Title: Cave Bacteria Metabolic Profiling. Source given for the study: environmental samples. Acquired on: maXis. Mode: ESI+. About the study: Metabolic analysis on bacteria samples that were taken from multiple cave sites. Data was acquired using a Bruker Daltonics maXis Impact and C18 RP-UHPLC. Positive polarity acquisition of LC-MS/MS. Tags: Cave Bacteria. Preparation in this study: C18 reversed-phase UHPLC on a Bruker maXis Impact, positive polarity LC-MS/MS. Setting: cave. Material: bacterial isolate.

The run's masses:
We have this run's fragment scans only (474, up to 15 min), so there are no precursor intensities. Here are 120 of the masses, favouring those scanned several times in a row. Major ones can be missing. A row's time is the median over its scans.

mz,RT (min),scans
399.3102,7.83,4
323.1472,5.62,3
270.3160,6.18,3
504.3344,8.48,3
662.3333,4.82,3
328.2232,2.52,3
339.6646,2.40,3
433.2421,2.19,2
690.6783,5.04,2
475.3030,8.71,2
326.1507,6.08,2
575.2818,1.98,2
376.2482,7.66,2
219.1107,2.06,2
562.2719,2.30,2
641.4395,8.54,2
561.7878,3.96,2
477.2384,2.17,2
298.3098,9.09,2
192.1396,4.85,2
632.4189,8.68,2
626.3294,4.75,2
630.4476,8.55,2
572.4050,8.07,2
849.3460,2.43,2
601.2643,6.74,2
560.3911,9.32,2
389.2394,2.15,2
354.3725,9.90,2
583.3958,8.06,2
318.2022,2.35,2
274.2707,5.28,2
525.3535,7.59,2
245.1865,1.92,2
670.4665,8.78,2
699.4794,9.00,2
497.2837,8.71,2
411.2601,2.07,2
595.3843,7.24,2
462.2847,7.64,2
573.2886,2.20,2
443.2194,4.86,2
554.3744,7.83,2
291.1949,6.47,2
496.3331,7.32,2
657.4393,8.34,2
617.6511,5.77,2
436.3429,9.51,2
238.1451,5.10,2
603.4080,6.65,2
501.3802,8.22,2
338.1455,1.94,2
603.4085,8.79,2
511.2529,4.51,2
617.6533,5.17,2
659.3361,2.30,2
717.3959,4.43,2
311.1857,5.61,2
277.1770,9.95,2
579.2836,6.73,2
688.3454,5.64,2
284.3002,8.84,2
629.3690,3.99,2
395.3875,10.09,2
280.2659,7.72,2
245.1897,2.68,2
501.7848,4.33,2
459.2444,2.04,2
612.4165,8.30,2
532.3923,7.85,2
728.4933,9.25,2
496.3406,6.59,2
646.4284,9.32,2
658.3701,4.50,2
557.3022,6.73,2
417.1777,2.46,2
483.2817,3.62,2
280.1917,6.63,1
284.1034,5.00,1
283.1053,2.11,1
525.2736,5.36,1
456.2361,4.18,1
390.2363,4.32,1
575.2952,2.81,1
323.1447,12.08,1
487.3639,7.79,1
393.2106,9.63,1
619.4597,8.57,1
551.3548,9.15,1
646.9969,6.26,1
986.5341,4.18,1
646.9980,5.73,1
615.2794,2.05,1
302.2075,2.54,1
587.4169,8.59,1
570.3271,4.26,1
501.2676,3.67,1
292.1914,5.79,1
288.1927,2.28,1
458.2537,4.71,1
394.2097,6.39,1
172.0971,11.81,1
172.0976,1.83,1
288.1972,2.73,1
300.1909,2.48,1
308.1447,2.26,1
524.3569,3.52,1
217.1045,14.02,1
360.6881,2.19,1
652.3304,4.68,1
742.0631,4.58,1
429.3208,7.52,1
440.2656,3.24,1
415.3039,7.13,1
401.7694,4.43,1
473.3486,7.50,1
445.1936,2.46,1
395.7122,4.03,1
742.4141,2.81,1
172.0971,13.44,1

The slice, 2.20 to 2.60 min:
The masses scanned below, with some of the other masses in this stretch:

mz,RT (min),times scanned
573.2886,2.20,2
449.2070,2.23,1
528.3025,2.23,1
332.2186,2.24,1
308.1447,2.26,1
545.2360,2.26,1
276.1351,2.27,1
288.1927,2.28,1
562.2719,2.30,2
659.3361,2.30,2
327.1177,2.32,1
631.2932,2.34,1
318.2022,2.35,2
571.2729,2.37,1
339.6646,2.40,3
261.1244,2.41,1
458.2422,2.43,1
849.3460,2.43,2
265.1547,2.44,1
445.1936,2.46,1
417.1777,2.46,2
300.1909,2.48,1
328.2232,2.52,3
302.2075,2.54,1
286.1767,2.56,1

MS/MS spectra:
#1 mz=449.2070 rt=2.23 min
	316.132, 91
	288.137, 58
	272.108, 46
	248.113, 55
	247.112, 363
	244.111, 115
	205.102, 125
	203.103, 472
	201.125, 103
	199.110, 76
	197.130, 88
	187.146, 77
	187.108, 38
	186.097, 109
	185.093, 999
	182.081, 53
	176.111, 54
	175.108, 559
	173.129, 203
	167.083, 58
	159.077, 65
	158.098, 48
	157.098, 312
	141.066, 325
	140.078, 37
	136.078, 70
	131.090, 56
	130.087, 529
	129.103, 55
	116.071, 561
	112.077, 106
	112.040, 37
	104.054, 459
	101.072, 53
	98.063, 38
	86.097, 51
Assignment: Tentatively CSCCC(NC(=O)C(NC(=O)C(N)C(C)O)C(C)O)C(=O)N1CCCC1C(=O)O or a related isomer (C18H32N4O7S, [M+H]+). Class: Carboxylic acids and derivatives.
Annotated peaks:
- 86.097 C5H12N+
- 101.072 C4H9N2O+
- 104.054 C4H10NS+
- 112.077 C6H10NO+
- 116.071 C5H10NO2+
- 129.103 C6H13N2O+
- 130.087 C6H12NO2+
- 136.078 C5H14NOS+
- 141.066 C6H9N2O2+
- 157.098 C7H13N2O2+
- 159.077 C6H11N2O3+
- 167.083 C8H11N2O2+
- 173.129 C8H17N2O2+
- 175.108 C7H15N2O3+
- 182.081 C9H12NO3+
- 185.093 C8H13N2O3+
- 201.125 C9H17N2O3+
- 203.103 C8H15N2O4+

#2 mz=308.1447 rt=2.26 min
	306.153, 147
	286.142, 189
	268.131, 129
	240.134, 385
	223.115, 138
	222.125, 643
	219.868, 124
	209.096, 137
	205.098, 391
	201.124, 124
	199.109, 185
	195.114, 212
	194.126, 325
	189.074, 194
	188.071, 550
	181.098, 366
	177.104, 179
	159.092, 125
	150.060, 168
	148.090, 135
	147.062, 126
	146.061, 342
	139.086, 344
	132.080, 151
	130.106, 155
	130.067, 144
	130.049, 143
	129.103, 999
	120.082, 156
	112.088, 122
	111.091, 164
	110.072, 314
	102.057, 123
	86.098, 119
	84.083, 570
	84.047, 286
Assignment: Low-mass fragments fit 86.098 C5H12N+, 84.083 C5H10N+. No formula scored well. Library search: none.

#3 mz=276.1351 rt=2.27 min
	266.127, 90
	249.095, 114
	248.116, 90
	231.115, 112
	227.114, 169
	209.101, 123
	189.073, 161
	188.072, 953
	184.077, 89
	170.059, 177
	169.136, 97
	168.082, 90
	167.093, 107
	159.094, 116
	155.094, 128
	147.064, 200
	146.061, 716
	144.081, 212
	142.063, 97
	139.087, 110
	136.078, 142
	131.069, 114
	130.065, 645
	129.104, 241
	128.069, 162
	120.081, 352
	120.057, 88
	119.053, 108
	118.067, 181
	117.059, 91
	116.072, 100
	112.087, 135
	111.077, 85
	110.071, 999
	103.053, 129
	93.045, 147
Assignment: Ion C14H18N3O3+, likely [M+H]+ of C14H17N3O3; structure open. Class: Carboxylic acids and derivatives.
Ranked candidates for C14H17N3O3 [M+H]+:
- 38% Alanyl-tryptophan, CC(N)C(=O)NC(Cc1c[nH]c2ccccc12)C(=O)O
- 3% 2-(3-aminopropanoylamino)-3-(1H-indol-3-yl)propanoic acid, NCCC(=O)NC(Cc1c[nH]c2ccccc12)C(=O)O (in silico)
- 59% none of these
Annotated peaks:
- 93.045 C5H5N2+ (loss of C9H13NO3)
- 103.053 C8H7+ (loss of C6H11N3O3)
- 110.071 C5H8N3+ (loss of C9H10O3)
- 112.087 C5H10N3+ (loss of C9H8O3)
- 116.072 C5H10NO2+ (loss of C9H8N2O)
- 118.067 C8H8N+ (loss of C6H10N2O3)
- 120.081 C8H10N+ (loss of C6H8N2O3)
- 130.065 C9H8N+ (loss of C5H10N2O3)
- 136.078 C8H10NO+ (loss of C6H8N2O2)
- 139.087 C7H11N2O+ (loss of C7H7NO2)
- 144.081 C10H10N+ (loss of C4H8N2O3)
- 146.061 C9H8NO+ (loss of C5H10N2O2)
- 168.082 C12H10N+ (loss of C2H8N2O3)
- 170.059 C11H8NO+ (loss of C3H10N2O2)
- 184.077 C12H10NO+ (loss of C2H8N2O2)
- 188.072 C11H10NO2+ (loss of C3H8N2O)
- 231.115 C13H15N2O2+ (loss of CH3NO)

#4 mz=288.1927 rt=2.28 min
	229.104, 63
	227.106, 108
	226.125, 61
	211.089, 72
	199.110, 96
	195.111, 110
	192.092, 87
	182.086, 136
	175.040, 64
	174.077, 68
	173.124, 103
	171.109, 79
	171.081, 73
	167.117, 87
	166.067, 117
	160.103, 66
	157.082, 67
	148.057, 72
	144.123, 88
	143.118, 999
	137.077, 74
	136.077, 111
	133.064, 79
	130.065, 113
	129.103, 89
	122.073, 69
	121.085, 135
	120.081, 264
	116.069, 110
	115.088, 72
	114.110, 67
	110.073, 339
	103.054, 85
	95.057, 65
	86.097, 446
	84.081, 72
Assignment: Ion C13H26N3O4+, likely [M+H]+ of C13H25N3O4; structure open. A better scan would help confirm this.
Ranked candidates for C13H25N3O4 [M+H]+:
- 11% Ile-Gly-Val, CCC(C)C(N)C(=O)NCC(=O)NC(C(=O)O)C(C)C
- 89% none of these
Annotated peaks:
- 84.081 C5H10N+
- 86.097 C5H12N+
- 103.054 C8H7+
- 115.088 C5H11N2O+ (loss of C8H15NO3)
- 116.069 C5H10NO2+ (loss of C8H16N2O2)
- 120.081 C8H10N+
- 121.085 C5H13O3+ (loss of C8H13N3O)
- 129.103 C6H13N2O+ (loss of C7H13NO3)
- 130.065 C9H8N+
- 133.064 C9H9O+
- 136.077 C8H10NO+
- 143.118 C7H15N2O+ (loss of C6H11NO3)
- 167.117 C9H15N2O+ (loss of C4H11NO3)
- 174.077 C7H12NO4+ (loss of C6H14N2)

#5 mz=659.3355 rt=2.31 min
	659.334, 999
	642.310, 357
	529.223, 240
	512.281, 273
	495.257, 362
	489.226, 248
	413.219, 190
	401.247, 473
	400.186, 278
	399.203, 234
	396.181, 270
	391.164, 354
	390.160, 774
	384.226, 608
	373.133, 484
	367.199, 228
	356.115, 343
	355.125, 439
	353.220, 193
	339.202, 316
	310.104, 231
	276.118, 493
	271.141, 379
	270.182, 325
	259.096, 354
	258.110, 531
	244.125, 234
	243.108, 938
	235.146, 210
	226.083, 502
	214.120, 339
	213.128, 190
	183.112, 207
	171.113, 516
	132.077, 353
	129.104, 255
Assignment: Ion C27H47N8O11+, likely [M+H]+ of C27H46N8O11; structure open.
Ranked candidates for C27H46N8O11 [M+H]+:
- 16% CCC(C)C(N)C(=O)NCC(=O)NC(C(=O)NC(CC(N)=O)C(=O)NC(CCC(N)=O)C(=O)NC(CCC(=O)O)C(=O)O)C(C)C (in silico)
- 84% none of these
Annotated peaks:
- 132.077 C4H10N3O2+
- 171.113 C8H15N2O2+
- 213.128 C15H17O+
- 244.125 C5H18N5O6+
- 270.182 C13H24N3O3+
- 642.310 C27H44N7O11+ (loss of NH3)
- 659.334 C27H47N8O11+ precursor

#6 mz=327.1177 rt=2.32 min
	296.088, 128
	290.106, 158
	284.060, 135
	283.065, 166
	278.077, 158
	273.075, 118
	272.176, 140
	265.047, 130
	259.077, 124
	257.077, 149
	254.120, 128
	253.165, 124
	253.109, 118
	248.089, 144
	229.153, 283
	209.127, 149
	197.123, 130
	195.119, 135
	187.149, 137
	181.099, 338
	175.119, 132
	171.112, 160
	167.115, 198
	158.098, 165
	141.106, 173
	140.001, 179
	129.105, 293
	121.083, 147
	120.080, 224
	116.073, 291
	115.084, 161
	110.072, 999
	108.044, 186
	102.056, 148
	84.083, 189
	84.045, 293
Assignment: Low-mass fragments fit 102.056 C4H8NO2+, 84.045 C4H6NO+. No formula scored well. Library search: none.

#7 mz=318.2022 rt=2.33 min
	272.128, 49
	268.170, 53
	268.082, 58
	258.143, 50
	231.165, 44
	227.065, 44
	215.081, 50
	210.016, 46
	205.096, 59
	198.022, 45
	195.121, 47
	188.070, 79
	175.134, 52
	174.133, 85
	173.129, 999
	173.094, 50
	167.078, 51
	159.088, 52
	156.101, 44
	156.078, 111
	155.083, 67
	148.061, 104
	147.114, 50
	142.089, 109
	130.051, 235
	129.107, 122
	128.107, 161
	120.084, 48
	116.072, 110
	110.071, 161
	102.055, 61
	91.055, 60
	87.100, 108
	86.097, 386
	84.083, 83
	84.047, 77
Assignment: Ion C14H28N3O5+, likely [M+H]+ of C14H27N3O5; structure open. A better scan would help confirm this.
Ranked candidates for C14H27N3O5 [M+H]+:
- 5% Ser-Ile-Val, CCC(C)C(NC(=O)C(N)CO)C(=O)NC(C(=O)O)C(C)C
- 4% Ser-Leu-Val, CC(C)CC(NC(=O)C(N)CO)C(=O)NC(C(=O)O)C(C)C
- 3% Leu-Ser-Val, CC(C)CC(N)C(=O)NC(CO)C(=O)NC(C(=O)O)C(C)C
- 88% none of these
Annotated peaks:
- 84.083 C5H10N+
- 86.097 C5H12N+
- 91.055 C7H7+
- 102.055 C4H8NO2+
- 110.071 C5H8N3+
- 116.072 C5H10NO2+
- 128.107 C7H14NO+ (loss of C7H14N2O4)
- 130.051 C5H8NO3+ (loss of C9H20N2O2)
- 147.114 C6H15N2O2+ (loss of C8H13NO3)
- 148.061 C5H10NO4+ (loss of C9H18N2O)
- 155.083 C7H11N2O2+ (loss of C7H17NO3)
- 156.078 C6H10N3O2+ (loss of C8H18O3)
- 156.101 C8H14NO2+ (loss of C6H14N2O3)
- 173.129 C8H17N2O2+ (loss of C6H11NO3)
- 205.096 C11H13N2O2+
- 258.143 C11H20N3O4+ (loss of C3H8O)

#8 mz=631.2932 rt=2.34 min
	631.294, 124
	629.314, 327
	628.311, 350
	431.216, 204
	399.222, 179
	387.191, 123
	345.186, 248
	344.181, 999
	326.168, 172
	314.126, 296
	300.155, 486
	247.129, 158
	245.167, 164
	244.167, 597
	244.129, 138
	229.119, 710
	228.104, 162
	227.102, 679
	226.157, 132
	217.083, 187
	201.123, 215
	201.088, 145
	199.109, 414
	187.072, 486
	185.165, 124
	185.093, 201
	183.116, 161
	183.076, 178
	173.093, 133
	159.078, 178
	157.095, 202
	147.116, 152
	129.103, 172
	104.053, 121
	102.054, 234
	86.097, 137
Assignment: Ion C26H43N6O12+, likely [M+H]+ of C26H42N6O12; structure open. Class: Polypeptides. A better scan would help confirm this.
Annotated peaks:
- 86.097 C5H12N+
- 129.103 C6H13N2O+
- 147.116 C11H15+
- 159.078 C6H11N2O3+
- 173.093 C7H13N2O3+
- 183.076 C8H11N2O3+
- 183.116 C14H15+
- 185.093 C8H13N2O3+
- 185.165 C10H21N2O+
- 199.109 C9H15N2O3+
- 201.123 C9H17N2O3+
- 244.129 C10H18N3O4+
- 244.167 C11H22N3O3+
- 631.294 C26H43N6O12+ precursor

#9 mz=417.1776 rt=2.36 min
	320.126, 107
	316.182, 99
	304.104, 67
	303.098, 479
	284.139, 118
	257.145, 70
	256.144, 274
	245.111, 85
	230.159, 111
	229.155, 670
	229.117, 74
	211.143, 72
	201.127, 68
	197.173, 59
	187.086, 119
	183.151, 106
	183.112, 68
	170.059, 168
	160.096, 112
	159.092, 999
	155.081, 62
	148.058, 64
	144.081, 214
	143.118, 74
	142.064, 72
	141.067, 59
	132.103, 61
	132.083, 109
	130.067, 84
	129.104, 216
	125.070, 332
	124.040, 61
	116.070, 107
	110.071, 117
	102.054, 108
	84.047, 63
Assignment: [M+H]+ of C20H24N4O6; probably O=C(O)CC(NC(=O)C(Cc1c[nH]c2ccccc12)NC(=O)C1CCCN1)C(=O)O or a near isomer.
Annotated peaks:
- 102.054 C4H8NO2+
- 110.071 C5H8N3+
- 116.070 C5H10NO2+
- 124.040 C6H6NO2+
- 125.070 C6H9N2O+
- 130.067 C9H8N+
- 132.083 C9H10N+
- 132.103 C6H14NO2+
- 141.067 C6H9N2O2+
- 142.064 C10H8N+
- 143.118 C7H15N2O+
- 144.081 C10H10N+
- 155.081 C7H11N2O2+
- 159.092 C10H11N2+
- 170.059 C11H8NO+
- 183.112 C9H15N2O2+
- 183.151 C10H19N2O+
- 187.086 C11H11N2O+
- 201.127 C14H17O+
- 245.111 C10H17N2O5+ (loss of C10H8N2O)
- 256.144 C15H18N3O+ (loss of C5H7NO5)
- 284.139 C16H18N3O2+ (loss of C4H7NO4)
- 303.098 C15H15N2O5+ (loss of C5H10N2O)
- 320.126 C15H18N3O5+ (loss of C5H7NO)

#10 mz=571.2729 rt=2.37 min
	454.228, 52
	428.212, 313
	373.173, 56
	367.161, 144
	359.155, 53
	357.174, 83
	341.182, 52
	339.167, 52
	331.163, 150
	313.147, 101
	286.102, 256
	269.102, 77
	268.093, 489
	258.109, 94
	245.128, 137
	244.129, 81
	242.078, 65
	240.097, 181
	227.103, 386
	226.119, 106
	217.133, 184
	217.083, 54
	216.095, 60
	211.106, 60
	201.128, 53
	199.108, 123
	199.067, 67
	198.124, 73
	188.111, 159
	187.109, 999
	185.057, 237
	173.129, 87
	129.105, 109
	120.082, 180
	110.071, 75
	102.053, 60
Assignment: Ion formula probably C24H39N6O10+. A better scan would help confirm this.
Annotated peaks:
- 110.071 C5H8N3+
- 120.082 C8H10N+
- 173.129 C8H17N2O2+
- 187.109 C8H15N2O3+
- 198.124 C9H16N3O2+
- 199.108 C9H15N2O3+
- 201.128 C14H17O+
- 217.133 C13H17N2O+
- 226.119 C10H16N3O3+
- 240.097 C10H14N3O4+
- 242.078 C9H12N3O5+
- 244.129 C10H18N3O4+
- 245.128 C14H17N2O2+
- 258.109 C10H16N3O5+
- 268.093 C11H14N3O5+
- 428.212 C18H30N5O7+ (loss of C6H9NO3)
- 454.228 C20H32N5O7+ (loss of C4H7NO3)

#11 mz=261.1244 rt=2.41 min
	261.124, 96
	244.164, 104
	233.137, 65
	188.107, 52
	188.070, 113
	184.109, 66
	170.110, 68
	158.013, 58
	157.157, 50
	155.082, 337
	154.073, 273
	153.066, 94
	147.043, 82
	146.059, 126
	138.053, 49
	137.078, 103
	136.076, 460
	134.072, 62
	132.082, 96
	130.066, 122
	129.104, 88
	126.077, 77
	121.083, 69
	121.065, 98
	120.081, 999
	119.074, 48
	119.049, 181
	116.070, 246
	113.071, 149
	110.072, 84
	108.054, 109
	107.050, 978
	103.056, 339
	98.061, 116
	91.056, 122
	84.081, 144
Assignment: Tentatively cyclo(tyrosyl-prolyl), O=C1NC(Cc2ccc(O)cc2)C(=O)N2CCCC12 or a related isomer (C14H16N2O3, [M+H]+).
Ranked candidates for C14H16N2O3 [M+H]+:
- 19% cyclo(tyrosyl-prolyl), O=C1NC(Cc2ccc(O)cc2)C(=O)N2CCCC12
- 81% none of these
Annotated peaks:
- 84.081 C5H10N+ (loss of C9H7NO3)
- 98.061 C5H8NO+ (loss of C9H9NO2)
- 103.056 C8H7+ (loss of C6H10N2O3)
- 107.050 C7H7O+ (loss of C7H10N2O2)
- 113.071 C5H9N2O+ (loss of C9H8O2)
- 116.070 C5H10NO2+ (loss of C9H7NO)
- 119.049 C8H7O+ (loss of C6H10N2O2)
- 120.081 C8H10N+ (loss of C6H7NO3)
- 121.065 C8H9O+ (loss of C6H8N2O2)
- 129.104 C6H13N2O+ (loss of C8H4O2)
- 130.066 C9H8N+ (loss of C5H9NO3)
- 132.082 C9H10N+ (loss of C5H7NO3)
- 136.076 C8H10NO+ (loss of C6H7NO2)
- 146.059 C9H8NO+ (loss of C5H9NO2)
- 147.043 C9H7O2+ (loss of C5H10N2O)
- 153.066 C7H9N2O2+ (loss of C7H8O)
- 155.082 C7H11N2O2+ (loss of C7H6O)
- 188.070 C11H10NO2+ (loss of C3H7NO)
- 188.107 C12H14NO+ (loss of C2H3NO2)
- 261.124 C14H17N2O3+ precursor

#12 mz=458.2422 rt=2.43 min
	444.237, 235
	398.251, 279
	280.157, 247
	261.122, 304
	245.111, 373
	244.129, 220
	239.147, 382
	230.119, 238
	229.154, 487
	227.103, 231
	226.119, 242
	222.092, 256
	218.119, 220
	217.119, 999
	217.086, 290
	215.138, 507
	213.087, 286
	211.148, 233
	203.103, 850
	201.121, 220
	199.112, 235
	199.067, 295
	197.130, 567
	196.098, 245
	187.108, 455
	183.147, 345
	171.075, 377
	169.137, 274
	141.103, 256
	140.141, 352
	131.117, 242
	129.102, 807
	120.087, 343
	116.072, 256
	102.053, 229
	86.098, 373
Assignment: Low-mass fragments fit 116.072 C5H10NO2+, 102.053 C4H8NO2+, 86.098 C5H12N+. No formula scored well. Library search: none.

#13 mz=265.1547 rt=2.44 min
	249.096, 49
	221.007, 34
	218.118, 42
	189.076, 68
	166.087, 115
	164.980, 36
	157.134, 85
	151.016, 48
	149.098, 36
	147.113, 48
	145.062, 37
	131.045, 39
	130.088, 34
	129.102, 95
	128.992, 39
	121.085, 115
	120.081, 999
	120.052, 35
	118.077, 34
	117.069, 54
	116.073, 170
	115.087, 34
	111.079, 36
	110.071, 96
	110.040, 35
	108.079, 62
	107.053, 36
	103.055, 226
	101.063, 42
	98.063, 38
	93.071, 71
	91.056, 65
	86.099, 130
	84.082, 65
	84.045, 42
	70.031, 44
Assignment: Ion C14H21N2O3+, likely [M+H]+ of C14H20N2O3; structure open. Class: Carboxylic acids and derivatives.
Annotated peaks:
- 84.045 C4H6NO+ (loss of C10H15NO2)
- 84.082 C5H10N+ (loss of C9H11NO3)
- 93.071 C7H9+ (loss of C7H12N2O3)
- 103.055 C8H7+ (loss of C6H14N2O3)
- 117.069 C9H9+ (loss of C5H12N2O3)
- 120.081 C8H10N+ (loss of C6H11NO3)
- 129.102 C6H13N2O+ (loss of C8H8O2)
- 147.113 C6H15N2O2+ (loss of C8H6O)
- 157.134 C8H17N2O+ (loss of C6H4O2)
- 166.087 C9H12NO2+ (loss of C5H9NO)
- 218.118 C13H16NO2+ (loss of CH5NO)

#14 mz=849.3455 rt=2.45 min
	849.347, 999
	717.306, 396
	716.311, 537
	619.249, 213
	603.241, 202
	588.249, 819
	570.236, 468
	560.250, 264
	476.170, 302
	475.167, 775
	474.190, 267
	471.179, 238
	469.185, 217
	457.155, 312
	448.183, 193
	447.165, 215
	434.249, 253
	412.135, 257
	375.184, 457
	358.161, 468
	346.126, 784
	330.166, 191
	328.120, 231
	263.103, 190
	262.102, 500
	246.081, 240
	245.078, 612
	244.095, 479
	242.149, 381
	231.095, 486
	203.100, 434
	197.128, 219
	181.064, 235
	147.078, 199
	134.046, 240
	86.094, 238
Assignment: Ion formula probably C33H53N8O18+.
Annotated peaks:
- 717.306 C28H45N8O14+ (loss of C5H8O4)
- 849.347 C33H53N8O18+ precursor

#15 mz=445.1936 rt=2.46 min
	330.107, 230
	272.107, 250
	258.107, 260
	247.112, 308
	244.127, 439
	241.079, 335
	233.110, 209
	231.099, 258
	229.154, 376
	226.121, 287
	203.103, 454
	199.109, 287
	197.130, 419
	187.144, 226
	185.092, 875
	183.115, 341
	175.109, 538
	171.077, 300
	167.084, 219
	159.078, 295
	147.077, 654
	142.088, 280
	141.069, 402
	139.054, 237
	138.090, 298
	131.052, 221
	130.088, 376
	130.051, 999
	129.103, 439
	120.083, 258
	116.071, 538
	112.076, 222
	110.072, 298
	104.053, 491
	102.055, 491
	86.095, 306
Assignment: Low-mass fragments fit 130.088 C6H12NO2+, 116.071 C5H10NO2+, 102.055 C4H8NO2+, 86.095 C5H12N+. No formula scored well. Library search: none.

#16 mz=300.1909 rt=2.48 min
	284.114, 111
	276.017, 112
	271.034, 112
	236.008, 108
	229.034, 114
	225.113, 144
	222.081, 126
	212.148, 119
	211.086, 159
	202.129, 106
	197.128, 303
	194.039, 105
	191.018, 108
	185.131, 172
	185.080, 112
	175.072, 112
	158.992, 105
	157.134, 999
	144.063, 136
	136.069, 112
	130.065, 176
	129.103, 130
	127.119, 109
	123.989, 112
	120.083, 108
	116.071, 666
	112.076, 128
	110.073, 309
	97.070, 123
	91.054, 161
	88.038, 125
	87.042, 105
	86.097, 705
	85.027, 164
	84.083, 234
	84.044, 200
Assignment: Ion C14H26N3O4+, likely [M+H]+ of C14H25N3O4; structure open. Class: Carboxylic acids and derivatives. A better scan would help confirm this.
Ranked candidates for C14H25N3O4 [M+H]+:
- 10% Ala-Ile-Pro, CCC(C)C(NC(=O)C(C)N)C(=O)N1CCCC1C(=O)O
- 8% Ala-Leu-Pro, CC(C)CC(NC(=O)C(C)N)C(=O)N1CCCC1C(=O)O
- 82% none of these
Annotated peaks:
- 84.044 C4H6NO+
- 86.097 C5H12N+
- 88.038 C3H6NO2+
- 91.054 C7H7+
- 112.076 C6H10NO+ (loss of C8H16N2O3)
- 116.071 C5H10NO2+ (loss of C9H16N2O2)
- 129.103 C6H13N2O+ (loss of C8H13NO3)
- 130.065 C9H8N+
- 157.134 C8H17N2O+ (loss of C6H9NO3)
- 175.072 C6H11N2O4+ (loss of C8H15N)
- 185.080 C9H13O4+ (loss of C5H13N3)
- 197.128 C10H17N2O2+ (loss of C4H9NO2)
- 225.113 C12H17O4+ (loss of C2H9N3)

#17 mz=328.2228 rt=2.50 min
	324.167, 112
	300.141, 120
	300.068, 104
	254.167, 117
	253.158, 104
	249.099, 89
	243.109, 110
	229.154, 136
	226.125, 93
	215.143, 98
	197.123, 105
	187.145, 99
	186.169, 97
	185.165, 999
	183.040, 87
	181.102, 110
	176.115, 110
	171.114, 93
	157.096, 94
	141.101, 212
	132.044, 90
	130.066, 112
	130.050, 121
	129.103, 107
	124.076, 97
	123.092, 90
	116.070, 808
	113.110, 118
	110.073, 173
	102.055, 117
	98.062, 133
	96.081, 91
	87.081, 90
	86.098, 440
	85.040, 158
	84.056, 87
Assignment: Ion formula probably C16H30N3O4+.
Ranked candidates for C16H29N3O4 [M+H]+:
- 14% Ile-Val-Pro, CCC(C)C(N)C(=O)NC(C(=O)N1CCCC1C(=O)O)C(C)C
- 11% Val-Ile-Pro, CCC(C)C(NC(=O)C(N)C(C)C)C(=O)N1CCCC1C(=O)O
- 11% Leu-Val-Pro, CC(C)CC(N)C(=O)NC(C(=O)N1CCCC1C(=O)O)C(C)C
- 6% Val-Leu-Pro, CC(C)CC(NC(=O)C(N)C(C)C)C(=O)N1CCCC1C(=O)O
- 58% none of these
Annotated peaks:
- 84.056 C3H6N3+
- 85.040 C3H5N2O+
- 86.098 C5H12N+
- 87.081 C5H11O+
- 96.081 C6H10N+
- 98.062 C5H8NO+
- 102.055 C4H8NO2+
- 116.070 C5H10NO2+
- 123.092 C7H11N2+
- 124.076 C7H10NO+
- 129.103 C6H13N2O+ (loss of C10H17NO3)
- 130.050 C5H8NO3+ (loss of C11H22N2O)
- 130.066 C9H8N+
- 132.044 C8H6NO+
- 141.101 C7H13N2O+ (loss of C9H17NO3)
- 157.096 C7H13N2O2+ (loss of C9H17NO2)
- 171.114 C8H15N2O2+ (loss of C8H15NO2)
- 181.102 C14H13+
- 185.165 C10H21N2O+ (loss of C6H9NO3)
- 187.145 C9H19N2O2+ (loss of C7H11NO2)
- 215.143 C15H19O+
- 229.154 C11H21N2O3+ (loss of C5H9NO)

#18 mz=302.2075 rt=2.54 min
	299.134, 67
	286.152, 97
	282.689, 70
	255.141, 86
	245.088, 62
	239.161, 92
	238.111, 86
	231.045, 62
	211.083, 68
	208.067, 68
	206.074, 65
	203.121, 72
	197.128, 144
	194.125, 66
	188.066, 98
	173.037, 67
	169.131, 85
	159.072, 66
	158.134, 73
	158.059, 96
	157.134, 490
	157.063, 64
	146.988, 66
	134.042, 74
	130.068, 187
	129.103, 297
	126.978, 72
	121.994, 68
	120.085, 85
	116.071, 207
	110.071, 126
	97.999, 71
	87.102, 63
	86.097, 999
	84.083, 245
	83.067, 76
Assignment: Ion formula probably C14H28N3O4+.
Ranked candidates for C14H27N3O4 [M+H]+:
- 5% Ala-Ile-Val, CCC(C)C(NC(=O)C(C)N)C(=O)NC(C(=O)O)C(C)C
- 4% Ile-Ala-Val, CCC(C)C(N)C(=O)NC(C)C(=O)NC(C(=O)O)C(C)C
- 4% Ala-Leu-Val, CC(C)CC(NC(=O)C(C)N)C(=O)NC(C(=O)O)C(C)C
- 3% Leu-Ala-Val, CC(C)CC(N)C(=O)NC(C)C(=O)NC(C(=O)O)C(C)C
- 84% none of these
Annotated peaks:
- 84.083 C5H10N+
- 86.097 C5H12N+
- 110.071 C5H8N3+ (loss of C9H20O4)
- 116.071 C5H10NO2+ (loss of C9H18N2O2)
- 129.103 C6H13N2O+ (loss of C8H15NO3)
- 157.063 C6H9N2O3+ (loss of C8H19NO)
- 157.134 C8H17N2O+ (loss of C6H11NO3)
- 158.059 C10H8NO+
- 188.066 C6H10N3O4+ (loss of C8H18)
- 197.128 C10H17N2O2+ (loss of C4H11NO2)

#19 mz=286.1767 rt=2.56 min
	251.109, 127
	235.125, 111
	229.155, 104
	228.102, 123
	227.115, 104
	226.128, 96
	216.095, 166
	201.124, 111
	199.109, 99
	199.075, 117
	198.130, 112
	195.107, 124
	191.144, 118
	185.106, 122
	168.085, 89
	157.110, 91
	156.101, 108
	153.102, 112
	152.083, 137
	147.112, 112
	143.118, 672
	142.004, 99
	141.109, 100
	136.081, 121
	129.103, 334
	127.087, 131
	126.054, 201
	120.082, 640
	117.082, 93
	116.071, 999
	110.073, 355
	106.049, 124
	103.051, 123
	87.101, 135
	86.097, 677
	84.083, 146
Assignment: Ion C13H24N3O4+, likely [M+H]+ of C13H23N3O4; structure open.
Ranked candidates for C13H23N3O4 [M+H]+:
- 28% CC(C)CC(N)C(=O)NCC(=O)N1CCCC1C(=O)O
- 11% Gly-Leu-Pro, CC(C)CC(NC(=O)CN)C(=O)N1CCCC1C(=O)O
- 10% Ile-Gly-Pro, CCC(C)C(N)C(=O)NCC(=O)N1CCCC1C(=O)O
- 7% Gly-Ile-Pro, CCC(C)C(NC(=O)CN)C(=O)N1CCCC1C(=O)O
- 4% Val-Ala-Pro, CC(NC(=O)C(N)C(C)C)C(=O)N1CCCC1C(=O)O
- 40% none of these
Annotated peaks:
- 86.097 C5H12N+
- 103.051 C3H7N2O2+ (loss of C10H17NO2)
- 106.049 C3H8NO3+ (loss of C10H16N2O)
- 116.071 C5H10NO2+ (loss of C8H14N2O2)
- 120.082 C8H10N+ (loss of C5H14N2O4)
- 126.054 C6H8NO2+ (loss of C7H16N2O2)
- 127.087 C6H11N2O+ (loss of C7H13NO3)
- 129.103 C6H13N2O+ (loss of C7H11NO3)
- 143.118 C7H15N2O+ (loss of C6H9NO3)
- 147.112 C6H15N2O2+ (loss of C7H9NO2)
- 152.083 C7H10N3O+ (loss of C6H14O3)
- 153.102 C8H13N2O+ (loss of C5H11NO3)
- 156.101 C8H14NO2+ (loss of C5H10N2O2)
- 185.106 C12H13N2+
- 199.109 C9H15N2O3+ (loss of C4H9NO)
- 201.124 C9H17N2O3+ (loss of C4H7NO)
- 229.155 C11H21N2O3+ (loss of C2H3NO)

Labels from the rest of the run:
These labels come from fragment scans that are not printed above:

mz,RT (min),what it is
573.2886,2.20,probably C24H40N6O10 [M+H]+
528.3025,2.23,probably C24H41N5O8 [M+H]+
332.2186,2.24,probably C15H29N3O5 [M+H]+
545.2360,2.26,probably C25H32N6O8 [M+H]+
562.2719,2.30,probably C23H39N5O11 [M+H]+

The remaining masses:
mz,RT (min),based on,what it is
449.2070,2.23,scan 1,"tentatively CSCCC(NC(=O)C(NC(=O)C(N)C(C)O)C(C)O)C(=O)N1CCCC1C(=O)O or an isomer, C18H32N4O7S [M+H]+"
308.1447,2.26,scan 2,not assigned
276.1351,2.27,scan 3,probably C14H17N3O3 [M+H]+
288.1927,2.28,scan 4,probably C13H25N3O4 [M+H]+
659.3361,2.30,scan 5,probably C27H46N8O11 [M+H]+
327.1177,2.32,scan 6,not assigned
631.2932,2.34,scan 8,probably C26H42N6O12 [M+H]+
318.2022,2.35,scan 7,probably C14H27N3O5 [M+H]+
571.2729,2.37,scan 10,tentatively C24H39N6O10+
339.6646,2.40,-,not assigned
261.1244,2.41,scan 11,"tentatively cyclo(tyrosyl-prolyl) or an isomer, C14H16N2O3 [M+H]+"
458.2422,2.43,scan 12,not assigned
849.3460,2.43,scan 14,tentatively C33H53N8O18+
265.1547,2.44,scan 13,probably C14H20N2O3 [M+H]+
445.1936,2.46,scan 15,not assigned
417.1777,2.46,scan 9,"likely O=C(O)CC(NC(=O)C(Cc1c[nH]c2ccccc12)NC(=O)C1CCCN1)C(=O)O or an isomer, C20H24N4O6 [M+H]+"
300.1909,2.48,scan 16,probably C14H25N3O4 [M+H]+
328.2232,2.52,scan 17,tentatively C16H30N3O4+
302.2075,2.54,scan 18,tentatively C14H28N3O4+
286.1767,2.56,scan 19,probably C13H23N3O4 [M+H]+